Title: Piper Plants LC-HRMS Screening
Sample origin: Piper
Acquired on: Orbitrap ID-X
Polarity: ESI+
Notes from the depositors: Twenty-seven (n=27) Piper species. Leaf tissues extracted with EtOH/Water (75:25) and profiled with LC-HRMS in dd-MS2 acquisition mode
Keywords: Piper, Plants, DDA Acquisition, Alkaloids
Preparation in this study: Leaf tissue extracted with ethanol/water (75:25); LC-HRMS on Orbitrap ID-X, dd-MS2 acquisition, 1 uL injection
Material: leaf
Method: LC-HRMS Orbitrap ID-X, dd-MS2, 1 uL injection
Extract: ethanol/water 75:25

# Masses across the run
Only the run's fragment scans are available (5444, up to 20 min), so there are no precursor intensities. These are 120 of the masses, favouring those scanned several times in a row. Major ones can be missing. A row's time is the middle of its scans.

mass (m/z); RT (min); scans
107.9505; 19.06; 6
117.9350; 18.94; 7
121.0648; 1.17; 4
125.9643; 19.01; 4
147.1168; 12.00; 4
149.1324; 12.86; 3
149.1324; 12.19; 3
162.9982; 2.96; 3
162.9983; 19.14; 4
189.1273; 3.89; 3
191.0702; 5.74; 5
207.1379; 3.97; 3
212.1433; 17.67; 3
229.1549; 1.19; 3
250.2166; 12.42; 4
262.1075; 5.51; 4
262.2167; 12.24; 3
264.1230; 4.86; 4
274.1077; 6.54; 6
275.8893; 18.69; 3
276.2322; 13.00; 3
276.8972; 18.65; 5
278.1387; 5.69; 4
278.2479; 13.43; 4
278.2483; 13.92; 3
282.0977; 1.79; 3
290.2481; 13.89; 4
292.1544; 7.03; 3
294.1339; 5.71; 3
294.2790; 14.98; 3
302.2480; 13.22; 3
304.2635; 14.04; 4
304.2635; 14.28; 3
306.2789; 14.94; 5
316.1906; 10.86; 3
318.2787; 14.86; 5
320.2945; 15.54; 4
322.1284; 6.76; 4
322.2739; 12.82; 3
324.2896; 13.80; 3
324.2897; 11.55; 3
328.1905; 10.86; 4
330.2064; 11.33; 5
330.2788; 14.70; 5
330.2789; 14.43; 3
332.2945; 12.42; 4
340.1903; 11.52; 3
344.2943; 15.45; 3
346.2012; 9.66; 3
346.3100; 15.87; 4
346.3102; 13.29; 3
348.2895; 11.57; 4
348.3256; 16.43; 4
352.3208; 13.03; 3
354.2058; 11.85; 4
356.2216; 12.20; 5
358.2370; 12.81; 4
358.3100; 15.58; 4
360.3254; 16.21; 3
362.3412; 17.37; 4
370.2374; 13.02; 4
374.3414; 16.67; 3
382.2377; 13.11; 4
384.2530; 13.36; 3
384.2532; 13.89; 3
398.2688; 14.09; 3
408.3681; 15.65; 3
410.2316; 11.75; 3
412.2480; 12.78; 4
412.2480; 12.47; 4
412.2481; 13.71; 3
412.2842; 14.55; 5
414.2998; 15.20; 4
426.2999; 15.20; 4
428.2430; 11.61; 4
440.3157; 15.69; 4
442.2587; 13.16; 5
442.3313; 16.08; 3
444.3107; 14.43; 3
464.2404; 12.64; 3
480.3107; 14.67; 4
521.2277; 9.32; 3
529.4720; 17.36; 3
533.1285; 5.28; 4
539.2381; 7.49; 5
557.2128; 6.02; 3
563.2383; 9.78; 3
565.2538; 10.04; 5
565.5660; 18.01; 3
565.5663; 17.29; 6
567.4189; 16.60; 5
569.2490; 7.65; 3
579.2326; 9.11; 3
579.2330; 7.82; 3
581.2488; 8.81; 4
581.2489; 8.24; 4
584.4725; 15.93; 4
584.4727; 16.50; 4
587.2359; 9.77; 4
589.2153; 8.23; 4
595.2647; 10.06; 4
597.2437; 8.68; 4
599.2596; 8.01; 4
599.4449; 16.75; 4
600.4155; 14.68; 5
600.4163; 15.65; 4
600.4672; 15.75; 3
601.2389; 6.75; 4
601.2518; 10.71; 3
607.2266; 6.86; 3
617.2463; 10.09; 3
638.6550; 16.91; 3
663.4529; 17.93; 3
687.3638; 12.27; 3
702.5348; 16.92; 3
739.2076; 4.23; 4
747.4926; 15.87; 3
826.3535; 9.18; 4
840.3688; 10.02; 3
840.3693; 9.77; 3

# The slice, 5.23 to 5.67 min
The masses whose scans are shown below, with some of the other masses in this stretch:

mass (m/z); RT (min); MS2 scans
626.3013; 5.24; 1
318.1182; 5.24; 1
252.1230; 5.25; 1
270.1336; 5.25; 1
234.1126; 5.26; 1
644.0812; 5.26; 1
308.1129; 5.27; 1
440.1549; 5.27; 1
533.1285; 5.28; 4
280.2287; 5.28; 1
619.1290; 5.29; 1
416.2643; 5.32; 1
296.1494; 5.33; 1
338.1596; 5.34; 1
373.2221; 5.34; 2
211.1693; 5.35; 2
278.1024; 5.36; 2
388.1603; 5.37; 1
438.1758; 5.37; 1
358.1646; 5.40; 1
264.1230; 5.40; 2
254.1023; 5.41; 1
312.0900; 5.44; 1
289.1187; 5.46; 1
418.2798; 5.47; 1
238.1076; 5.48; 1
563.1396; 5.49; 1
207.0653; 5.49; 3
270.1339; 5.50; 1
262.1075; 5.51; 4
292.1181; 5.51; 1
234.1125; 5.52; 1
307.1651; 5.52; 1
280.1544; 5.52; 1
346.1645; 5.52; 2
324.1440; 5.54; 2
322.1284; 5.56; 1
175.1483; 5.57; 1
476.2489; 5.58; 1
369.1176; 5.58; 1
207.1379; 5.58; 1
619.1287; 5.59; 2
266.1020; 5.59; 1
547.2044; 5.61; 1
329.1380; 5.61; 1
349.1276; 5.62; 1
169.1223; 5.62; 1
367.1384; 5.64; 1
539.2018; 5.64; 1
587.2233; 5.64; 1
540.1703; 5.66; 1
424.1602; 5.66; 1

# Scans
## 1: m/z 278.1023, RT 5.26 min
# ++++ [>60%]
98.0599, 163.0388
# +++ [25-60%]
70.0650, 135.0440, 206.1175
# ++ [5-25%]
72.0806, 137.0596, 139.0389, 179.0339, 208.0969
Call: The ion is C14H16NO5+.
Assigned peaks:
- 70.0650: C4H8N+
- 72.0806: C4H10N+
- 98.0599: C5H8NO+
- 135.0440: C8H7O2+
- 137.0596: C8H9O2+
- 139.0389: C7H7O3+
- 163.0388: C9H7O3+
- 179.0339: C9H7O4+ (C5H9NO lost)
- 206.1175: C12H16NO2+ (C2O3 lost)
- 208.0969: C11H14NO3+ (C3H2O2 lost)

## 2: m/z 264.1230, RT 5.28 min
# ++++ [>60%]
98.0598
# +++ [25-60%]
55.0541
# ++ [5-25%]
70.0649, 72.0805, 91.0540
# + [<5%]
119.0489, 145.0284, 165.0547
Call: The ion is C14H18NO4+.
Assigned peaks:
- 55.0541: C4H7+
- 70.0649: C4H8N+
- 72.0805: C4H10N+
- 91.0540: C7H7+
- 98.0598: C5H8NO+

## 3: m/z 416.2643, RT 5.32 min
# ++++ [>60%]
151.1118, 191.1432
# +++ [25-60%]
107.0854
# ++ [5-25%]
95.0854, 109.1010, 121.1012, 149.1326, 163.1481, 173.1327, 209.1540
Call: C21H38NO7+; most likely C21H34O7 as [M+NH4]+. No structure assigned.
Assigned peaks:
- 95.0854: C7H11+
- 107.0854: C8H11+
- 109.1010: C8H13+
- 121.1012: C9H13+
- 149.1326: C11H17+
- 151.1118: C10H15O+
- 163.1481: C12H19+
- 173.1327: C13H17+
- 191.1432: C13H19O+
- 209.1540: C13H21O2+

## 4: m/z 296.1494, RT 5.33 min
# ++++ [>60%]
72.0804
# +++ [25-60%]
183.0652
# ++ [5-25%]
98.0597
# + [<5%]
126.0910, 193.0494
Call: The ion is C15H22NO5+.
Assigned peaks:
- 72.0804: C4H10N+
- 98.0597: C5H8NO+
- 183.0652: C9H11O4+
- 193.0494: C10H9O4+

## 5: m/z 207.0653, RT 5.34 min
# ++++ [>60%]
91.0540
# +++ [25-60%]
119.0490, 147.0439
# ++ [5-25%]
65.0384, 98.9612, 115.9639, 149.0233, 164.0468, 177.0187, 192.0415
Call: The ion is C11H11O4+. Class: Cinnamic acids and derivatives.
Assigned peaks:
- 65.0384: C5H5+
- 91.0540: C7H7+
- 119.0490: C8H7O+ (C3H4O3 lost)
- 147.0439: C9H7O2+ (C2H4O2 lost)
- 149.0233: C8H5O3+ (C3H6O lost)
- 164.0468: C9H8O3+•
- 177.0187: C9H5O4+ (C2H6 lost)

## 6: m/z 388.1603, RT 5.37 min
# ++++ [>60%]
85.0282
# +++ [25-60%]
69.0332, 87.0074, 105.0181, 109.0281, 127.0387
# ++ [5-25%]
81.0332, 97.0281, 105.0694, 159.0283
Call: C17H26NO9+; most likely C17H22O9 as [M+NH4]+. No structure assigned. Class: Organooxygen compounds.
Assigned peaks:
- 69.0332: C4H5O+
- 81.0332: C5H5O+
- 85.0282: C4H5O2+
- 87.0074: C3H3O3+
- 97.0281: C5H5O2+
- 105.0181: C3H5O4+
- 105.0694: C8H9+
- 109.0281: C6H5O2+
- 127.0387: C6H7O3+
- 159.0283: C6H7O5+
Structure candidates for C17H22O9 [M+NH4]+, most likely first:
- O=C(O)CC(=O)OCC1OC(OCCc2ccccc2)C(O)C(O)C1O (in silico) (0.15)
- other (0.85)

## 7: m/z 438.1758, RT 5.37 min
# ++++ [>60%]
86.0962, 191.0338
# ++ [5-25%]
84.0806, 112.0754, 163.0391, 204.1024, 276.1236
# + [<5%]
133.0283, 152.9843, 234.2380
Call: C21H28NO9+; most likely C21H27NO9 as [M+H]+. No structure assigned.
Assigned peaks:
- 84.0806: C5H10N+
- 86.0962: C5H12N+
- 112.0754: C6H10NO+
- 163.0391: C9H7O3+
- 191.0338: C10H7O4+
- 204.1024: C12H14NO2+
Structure candidates for C21H27NO9 [M+H]+, most likely first:
- O=C(C=Cc1cc2c(cc1OC1OC(CO)C(O)C(O)C1O)OCO2)N1CCCCC1 (in silico) (0.17)
- other (0.83)

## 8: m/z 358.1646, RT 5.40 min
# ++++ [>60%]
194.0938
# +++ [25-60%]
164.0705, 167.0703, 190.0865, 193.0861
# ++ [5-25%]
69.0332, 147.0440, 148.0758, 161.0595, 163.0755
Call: The ion is C20H24NO5+.
Assigned peaks:
- 69.0332: C4H5O+
- 147.0440: C9H7O2+
- 148.0758: C9H10NO+
- 161.0595: C10H9O2+
- 163.0755: C10H11O2+
- 164.0705: C9H10NO2+
- 167.0703: C9H11O3+
- 190.0865: C11H12NO2+
- 193.0861: C11H13O3+
- 194.0938: C11H14O3+•

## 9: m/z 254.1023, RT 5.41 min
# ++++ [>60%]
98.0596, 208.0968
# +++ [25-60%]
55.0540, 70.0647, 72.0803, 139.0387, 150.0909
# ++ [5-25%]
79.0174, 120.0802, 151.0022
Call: C12H16NO5+; most likely C12H15NO5 as [M+H]+. No structure assigned. Class: Pyrrolidines.
Assigned peaks:
- 55.0540: C4H7+
- 70.0647: C4H8N+
- 72.0803: C4H10N+
- 79.0174: C5H3O+
- 98.0596: C5H8NO+
- 120.0802: C8H10N+
- 139.0387: C7H7O3+
- 150.0909: C9H12NO+
- 208.0968: C11H14NO3+ (CH2O2 lost)

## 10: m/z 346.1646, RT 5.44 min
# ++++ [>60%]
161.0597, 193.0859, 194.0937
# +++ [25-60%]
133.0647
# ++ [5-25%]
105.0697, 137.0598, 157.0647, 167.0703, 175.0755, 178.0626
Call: The ion is C19H24NO5+.
Assigned peaks:
- 105.0697: C8H9+
- 133.0647: C9H9O+
- 137.0598: C8H9O2+
- 157.0647: C11H9O+
- 161.0597: C10H9O2+
- 167.0703: C9H11O3+
- 175.0755: C11H11O2+
- 178.0626: C10H10O3+•
- 193.0859: C11H13O3+
- 194.0937: C11H14O3+•

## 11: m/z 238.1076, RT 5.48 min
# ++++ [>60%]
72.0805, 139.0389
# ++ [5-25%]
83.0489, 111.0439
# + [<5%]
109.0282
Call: The ion is C12H16NO4+.
Assigned peaks:
- 72.0805: C4H10N+
- 83.0489: C5H7O+
- 111.0439: C6H7O2+
- 139.0389: C7H7O3+ (C5H9NO lost)

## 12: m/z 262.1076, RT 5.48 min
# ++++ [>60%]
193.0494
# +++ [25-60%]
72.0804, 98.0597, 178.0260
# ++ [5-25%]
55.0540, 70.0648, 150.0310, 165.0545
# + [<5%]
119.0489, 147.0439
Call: Best ion formula, uncertain: C14H16NO4+.
Assigned peaks:
- 55.0540: C4H7+
- 70.0648: C4H8N+
- 72.0804: C4H10N+
- 98.0597: C5H8NO+
- 147.0439: C9H7O2+
- 165.0545: C9H9O3+ (C5H7NO lost)
- 178.0260: C9H6O4+•
- 193.0494: C10H9O4+ (C4H7N lost)

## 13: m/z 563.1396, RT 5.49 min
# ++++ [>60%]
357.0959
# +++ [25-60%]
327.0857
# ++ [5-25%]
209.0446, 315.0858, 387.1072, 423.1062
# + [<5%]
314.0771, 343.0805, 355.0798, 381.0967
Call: C26H27O14+; most likely C26H26O14 as [M+H]+. No structure assigned.
Assigned peaks:
- 209.0446: C10H9O5+
- 315.0858: C17H15O6+
- 327.0857: C18H15O6+
- 357.0959: C19H17O7+
- 381.0967: C21H17O7+
- 387.1072: C20H19O8+
- 423.1062: C23H19O8+

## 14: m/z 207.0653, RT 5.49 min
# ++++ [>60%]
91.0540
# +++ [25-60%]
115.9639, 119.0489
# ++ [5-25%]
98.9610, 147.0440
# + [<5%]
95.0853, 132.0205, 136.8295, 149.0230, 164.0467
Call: The ion is C11H11O4+. Class: Cinnamic acids and derivatives.
Assigned peaks:
- 91.0540: C7H7+
- 119.0489: C8H7O+ (C3H4O3 lost)
- 147.0440: C9H7O2+ (C2H4O2 lost)
- 149.0230: C8H5O3+ (C3H6O lost)

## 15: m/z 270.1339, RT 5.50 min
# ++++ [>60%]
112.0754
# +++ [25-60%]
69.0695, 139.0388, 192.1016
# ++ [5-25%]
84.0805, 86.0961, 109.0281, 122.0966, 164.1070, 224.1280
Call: C13H20NO5+; most likely C13H19NO5 as [M+H]+. No structure assigned.
Assigned peaks:
- 69.0695: C5H9+
- 84.0805: C5H10N+
- 86.0961: C5H12N+
- 109.0281: C6H5O2+
- 112.0754: C6H10NO+
- 122.0966: C8H12N+
- 139.0388: C7H7O3+
- 164.1070: C10H14NO+
- 192.1016: C11H14NO2+ (C2H6O3 lost)
- 224.1280: C12H18NO3+ (CH2O2 lost)

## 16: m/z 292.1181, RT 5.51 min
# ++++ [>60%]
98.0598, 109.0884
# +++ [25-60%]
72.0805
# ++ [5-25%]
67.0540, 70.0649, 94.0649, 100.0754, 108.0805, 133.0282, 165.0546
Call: C15H18NO5+; most likely C15H17NO5 as [M+H]+. No structure assigned.
Assigned peaks:
- 67.0540: C5H7+
- 70.0649: C4H8N+
- 72.0805: C4H10N+
- 94.0649: C6H8N+
- 98.0598: C5H8NO+
- 100.0754: C5H10NO+
- 108.0805: C7H10N+
- 133.0282: C8H5O2+
- 165.0546: C9H9O3+

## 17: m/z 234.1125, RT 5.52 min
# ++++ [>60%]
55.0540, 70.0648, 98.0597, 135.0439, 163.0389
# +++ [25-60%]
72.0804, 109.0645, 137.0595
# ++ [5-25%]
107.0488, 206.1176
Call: The ion is C13H16NO3+.
Assigned peaks:
- 55.0540: C4H7+
- 70.0648: C4H8N+
- 72.0804: C4H10N+
- 98.0597: C5H8NO+
- 107.0488: C7H7O+
- 109.0645: C7H9O+
- 135.0439: C8H7O2+ (C5H9NO lost)
- 137.0595: C8H9O2+ (C5H7NO lost)
- 163.0389: C9H7O3+ (C4H9N lost)
- 206.1176: C12H16NO2+ (CO lost)

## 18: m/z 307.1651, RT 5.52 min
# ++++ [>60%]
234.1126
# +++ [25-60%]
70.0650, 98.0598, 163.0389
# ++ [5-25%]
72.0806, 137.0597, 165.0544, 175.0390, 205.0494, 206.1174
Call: C16H23N2O4+; most likely C16H22N2O4 as [M+H]+. No structure assigned.
Assigned peaks:
- 70.0650: C4H8N+
- 72.0806: C4H10N+
- 98.0598: C5H8NO+
- 137.0597: C8H9O2+
- 163.0389: C9H7O3+
- 165.0544: C9H9O3+
- 175.0390: C10H7O3+
- 205.0494: C11H9O4+
- 206.1174: C12H16NO2+
- 234.1126: C13H16NO3+ (C3H7NO lost)

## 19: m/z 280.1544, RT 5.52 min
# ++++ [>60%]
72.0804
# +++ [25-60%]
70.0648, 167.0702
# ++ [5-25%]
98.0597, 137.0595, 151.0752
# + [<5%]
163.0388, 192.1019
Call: Best ion formula, uncertain: C15H22NO4+.
Assigned peaks:
- 70.0648: C4H8N+
- 72.0804: C4H10N+
- 98.0597: C5H8NO+
- 137.0595: C8H9O2+
- 151.0752: C9H11O2+
- 167.0702: C9H11O3+

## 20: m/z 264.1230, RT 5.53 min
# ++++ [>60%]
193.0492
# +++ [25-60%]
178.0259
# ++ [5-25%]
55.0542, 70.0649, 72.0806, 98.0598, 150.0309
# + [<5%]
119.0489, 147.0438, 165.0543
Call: C14H18NO4+; most likely C14H17NO4 as [M+H]+. No structure assigned. Class: Cinnamic acids and derivatives.
Assigned peaks:
- 55.0542: C4H7+
- 70.0649: C4H8N+
- 72.0806: C4H10N+
- 98.0598: C5H8NO+
- 165.0543: C9H9O3+ (C5H9NO lost)
- 178.0259: C9H6O4+•
- 193.0492: C10H9O4+ (C4H9N lost)

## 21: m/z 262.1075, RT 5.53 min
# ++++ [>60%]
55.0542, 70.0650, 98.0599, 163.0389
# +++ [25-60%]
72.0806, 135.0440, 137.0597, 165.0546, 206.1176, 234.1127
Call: The ion is C14H16NO4+.
Assigned peaks:
- 55.0542: C4H7+
- 70.0650: C4H8N+
- 72.0806: C4H10N+
- 98.0599: C5H8NO+
- 135.0440: C8H7O2+
- 137.0597: C8H9O2+
- 163.0389: C9H7O3+ (C5H9NO lost)
- 165.0546: C9H9O3+ (C5H7NO lost)
- 206.1176: C12H16NO2+ (C2O2 lost)
- 234.1127: C13H16NO3+ (CO lost)

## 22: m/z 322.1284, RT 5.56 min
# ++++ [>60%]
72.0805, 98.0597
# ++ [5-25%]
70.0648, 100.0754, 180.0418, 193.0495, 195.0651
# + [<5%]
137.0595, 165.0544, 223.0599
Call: The ion is C16H20NO6+.
Assigned peaks:
- 70.0648: C4H8N+
- 72.0805: C4H10N+
- 98.0597: C5H8NO+
- 100.0754: C5H10NO+
- 137.0595: C8H9O2+
- 165.0544: C9H9O3+
- 193.0495: C10H9O4+
- 195.0651: C10H11O4+

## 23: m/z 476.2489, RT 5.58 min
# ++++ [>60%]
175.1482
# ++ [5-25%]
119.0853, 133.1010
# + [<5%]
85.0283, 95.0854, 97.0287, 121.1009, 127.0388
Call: C22H38NO10+; most likely C22H34O10 as [M+NH4]+. No structure assigned. Class: Prenol lipids.
Assigned peaks:
- 85.0283: C4H5O2+
- 97.0287: C5H5O2+
- 119.0853: C9H11+
- 133.1010: C10H13+
- 175.1482: C13H19+

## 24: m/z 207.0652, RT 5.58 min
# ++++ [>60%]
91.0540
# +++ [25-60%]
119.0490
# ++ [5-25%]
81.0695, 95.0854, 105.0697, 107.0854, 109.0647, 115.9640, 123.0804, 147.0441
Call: The ion is C11H11O4+. Class: Cinnamic acids and derivatives.
Assigned peaks:
- 91.0540: C7H7+
- 105.0697: C8H9+
- 107.0854: C8H11+ (C3O4 lost)
- 109.0647: C7H9O+ (C4H2O3 lost)
- 119.0490: C8H7O+ (C3H4O3 lost)
- 123.0804: C8H11O+ (C3O3 lost)
- 147.0441: C9H7O2+ (C2H4O2 lost)

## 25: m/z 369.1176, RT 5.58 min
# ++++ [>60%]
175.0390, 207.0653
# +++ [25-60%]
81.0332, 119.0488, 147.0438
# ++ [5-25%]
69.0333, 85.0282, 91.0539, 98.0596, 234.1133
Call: The ion is C17H21O9+. Class: Cinnamic acids and derivatives.
Assigned peaks:
- 69.0333: C4H5O+
- 81.0332: C5H5O+
- 85.0282: C4H5O2+
- 91.0539: C7H7+
- 119.0488: C8H7O+
- 147.0438: C9H7O2+
- 175.0390: C10H7O3+
- 207.0653: C11H11O4+

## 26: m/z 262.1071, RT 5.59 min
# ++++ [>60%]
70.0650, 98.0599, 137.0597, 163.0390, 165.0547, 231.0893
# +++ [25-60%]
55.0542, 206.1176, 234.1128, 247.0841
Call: The ion is C14H16NO4+.
Assigned peaks:
- 55.0542: C4H7+
- 70.0650: C4H8N+
- 98.0599: C5H8NO+
- 137.0597: C8H9O2+
- 163.0390: C9H7O3+ (C5H9NO lost)
- 165.0547: C9H9O3+ (C5H7NO lost)
- 206.1176: C12H16NO2+ (C2O2 lost)
- 231.0893: C13H13NO3+•
- 234.1128: C13H16NO3+ (CO lost)
- 247.0841: C13H13NO4+•

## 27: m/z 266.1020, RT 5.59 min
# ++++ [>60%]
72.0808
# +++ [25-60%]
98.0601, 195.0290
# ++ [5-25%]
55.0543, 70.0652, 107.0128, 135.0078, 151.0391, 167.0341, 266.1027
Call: C13H16NO5+; most likely C13H15NO5 as [M+H]+. No structure assigned.
Assigned peaks:
- 55.0543: C4H7+
- 70.0652: C4H8N+
- 72.0808: C4H10N+
- 98.0601: C5H8NO+
- 151.0391: C8H7O3+
- 167.0341: C8H7O4+ (C5H9NO lost)
- 195.0290: C9H7O5+ (C4H9N lost)
- 266.1027: C13H16NO5+ precursor

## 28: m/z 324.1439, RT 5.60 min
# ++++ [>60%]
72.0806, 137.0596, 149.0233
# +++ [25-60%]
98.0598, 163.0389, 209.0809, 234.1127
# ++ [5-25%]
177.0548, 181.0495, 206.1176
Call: C16H22NO6+; most likely C16H21NO6 as [M+H]+. No structure assigned.
Assigned peaks:
- 72.0806: C4H10N+
- 98.0598: C5H8NO+
- 137.0596: C8H9O2+
- 149.0233: C8H5O3+
- 163.0389: C9H7O3+
- 177.0548: C10H9O3+
- 181.0495: C9H9O4+
- 206.1176: C12H16NO2+
- 209.0809: C11H13O4+
- 234.1127: C13H16NO3+ (C3H6O3 lost)

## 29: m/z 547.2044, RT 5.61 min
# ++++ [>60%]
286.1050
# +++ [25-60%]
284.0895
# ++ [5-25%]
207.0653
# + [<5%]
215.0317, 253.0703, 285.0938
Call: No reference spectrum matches. Ranked ion formulas (unconfirmed): C28H32N2NaO8+, score 0.25.

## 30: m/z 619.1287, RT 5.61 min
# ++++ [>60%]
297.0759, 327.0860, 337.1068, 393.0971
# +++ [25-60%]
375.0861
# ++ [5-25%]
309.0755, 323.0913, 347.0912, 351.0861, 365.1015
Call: Best ion formula, uncertain: C28H27O16+. Class: Flavonoids.
Assigned peaks:
- 297.0759: C17H13O5+
- 309.0755: C18H13O5+
- 323.0913: C19H15O5+
- 327.0860: C18H15O6+
- 337.1068: C20H17O5+
- 347.0912: C21H15O5+
- 351.0861: C20H15O6+
- 365.1015: C21H17O6+
- 375.0861: C22H15O6+
- 393.0971: C22H17O7+

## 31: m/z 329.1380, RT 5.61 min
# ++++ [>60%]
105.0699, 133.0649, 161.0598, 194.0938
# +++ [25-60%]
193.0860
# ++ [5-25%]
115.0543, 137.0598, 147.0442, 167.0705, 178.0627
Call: The ion is C19H21O5+.
Assigned peaks:
- 105.0699: C8H9+
- 115.0543: C9H7+
- 133.0649: C9H9O+
- 137.0598: C8H9O2+
- 147.0442: C9H7O2+
- 161.0598: C10H9O2+
- 167.0705: C9H11O3+
- 178.0627: C10H10O3+•
- 193.0860: C11H13O3+
- 194.0938: C11H14O3+•

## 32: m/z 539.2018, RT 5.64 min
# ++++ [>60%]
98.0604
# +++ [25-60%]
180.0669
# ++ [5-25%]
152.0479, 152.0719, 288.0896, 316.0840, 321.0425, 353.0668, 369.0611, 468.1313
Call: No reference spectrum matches. Formula: undetermined. By mass alone: 98.0604 C5H8NO+.

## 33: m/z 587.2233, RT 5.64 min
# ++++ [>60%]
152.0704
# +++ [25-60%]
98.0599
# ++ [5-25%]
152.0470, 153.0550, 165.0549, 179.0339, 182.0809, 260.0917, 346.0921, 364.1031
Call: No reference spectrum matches. Formula: undetermined. By mass alone: 152.0704 C8H10NO2+, 98.0599 C5H8NO+.

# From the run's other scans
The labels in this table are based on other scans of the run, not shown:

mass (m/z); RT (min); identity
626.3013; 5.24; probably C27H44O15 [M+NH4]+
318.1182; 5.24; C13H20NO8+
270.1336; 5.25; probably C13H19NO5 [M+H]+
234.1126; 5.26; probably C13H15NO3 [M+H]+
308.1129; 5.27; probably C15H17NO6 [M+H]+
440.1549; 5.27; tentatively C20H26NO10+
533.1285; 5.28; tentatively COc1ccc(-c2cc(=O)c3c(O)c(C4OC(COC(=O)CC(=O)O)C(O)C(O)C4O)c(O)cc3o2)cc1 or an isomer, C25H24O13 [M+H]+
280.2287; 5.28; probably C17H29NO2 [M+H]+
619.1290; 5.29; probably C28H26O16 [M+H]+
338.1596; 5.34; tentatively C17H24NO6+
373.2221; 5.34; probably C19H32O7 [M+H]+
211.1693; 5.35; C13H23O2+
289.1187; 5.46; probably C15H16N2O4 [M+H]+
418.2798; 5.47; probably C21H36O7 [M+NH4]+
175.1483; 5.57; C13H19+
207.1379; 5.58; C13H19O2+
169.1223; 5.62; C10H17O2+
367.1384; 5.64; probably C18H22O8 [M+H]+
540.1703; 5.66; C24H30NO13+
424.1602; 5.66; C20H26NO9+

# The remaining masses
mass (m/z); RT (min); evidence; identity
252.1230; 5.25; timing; probably [M+H-H2O]+ of the molecule that gives 270.1336 (C13H19NO5)
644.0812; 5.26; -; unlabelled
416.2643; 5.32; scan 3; probably C21H34O7 [M+NH4]+
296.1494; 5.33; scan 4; C15H22NO5+
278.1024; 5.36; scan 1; C14H16NO5+
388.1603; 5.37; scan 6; probably C17H22O9 [M+NH4]+
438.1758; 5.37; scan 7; probably C21H27NO9 [M+H]+
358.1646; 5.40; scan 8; C20H24NO5+
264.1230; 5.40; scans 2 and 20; probably C14H17NO4 [M+H]+
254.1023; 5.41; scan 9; probably C12H15NO5 [M+H]+
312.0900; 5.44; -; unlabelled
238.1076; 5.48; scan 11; C12H16NO4+
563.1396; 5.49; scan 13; probably C26H26O14 [M+H]+
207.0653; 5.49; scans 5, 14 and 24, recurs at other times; C11H11O4+ (perhaps background, or a peak's tail)
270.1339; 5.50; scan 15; probably C13H19NO5 [M+H]+
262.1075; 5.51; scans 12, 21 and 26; tentatively C14H16NO4+
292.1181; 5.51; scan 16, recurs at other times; probably C15H17NO5 [M+H]+ (perhaps background, or a peak's tail)
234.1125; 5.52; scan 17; C13H16NO3+
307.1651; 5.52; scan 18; probably C16H22N2O4 [M+H]+
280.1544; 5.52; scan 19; tentatively C15H22NO4+
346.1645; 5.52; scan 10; C19H24NO5+
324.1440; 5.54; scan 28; probably C16H21NO6 [M+H]+
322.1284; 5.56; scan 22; C16H20NO6+
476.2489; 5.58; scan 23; probably C22H34O10 [M+NH4]+
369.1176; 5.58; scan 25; C17H21O9+
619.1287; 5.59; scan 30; tentatively C28H27O16+
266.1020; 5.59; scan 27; probably C13H15NO5 [M+H]+
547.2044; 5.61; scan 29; unlabelled
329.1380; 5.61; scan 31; C19H21O5+
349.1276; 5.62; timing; probably [M+H-H2O]+ of the molecule that gives 367.1384 (C18H22O8)
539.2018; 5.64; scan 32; unlabelled
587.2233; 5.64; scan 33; unlabelled

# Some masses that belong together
- At 5.25 min, 2 masses probably come from one molecule, C13H19NO5: 270.1336 [M+H]+ and 252.1230 [M+H-H2O]+.
- At 5.64 min, 2 masses probably come from one molecule, C18H22O8: 367.1384 [M+H]+ and 349.1276 [M+H-H2O]+.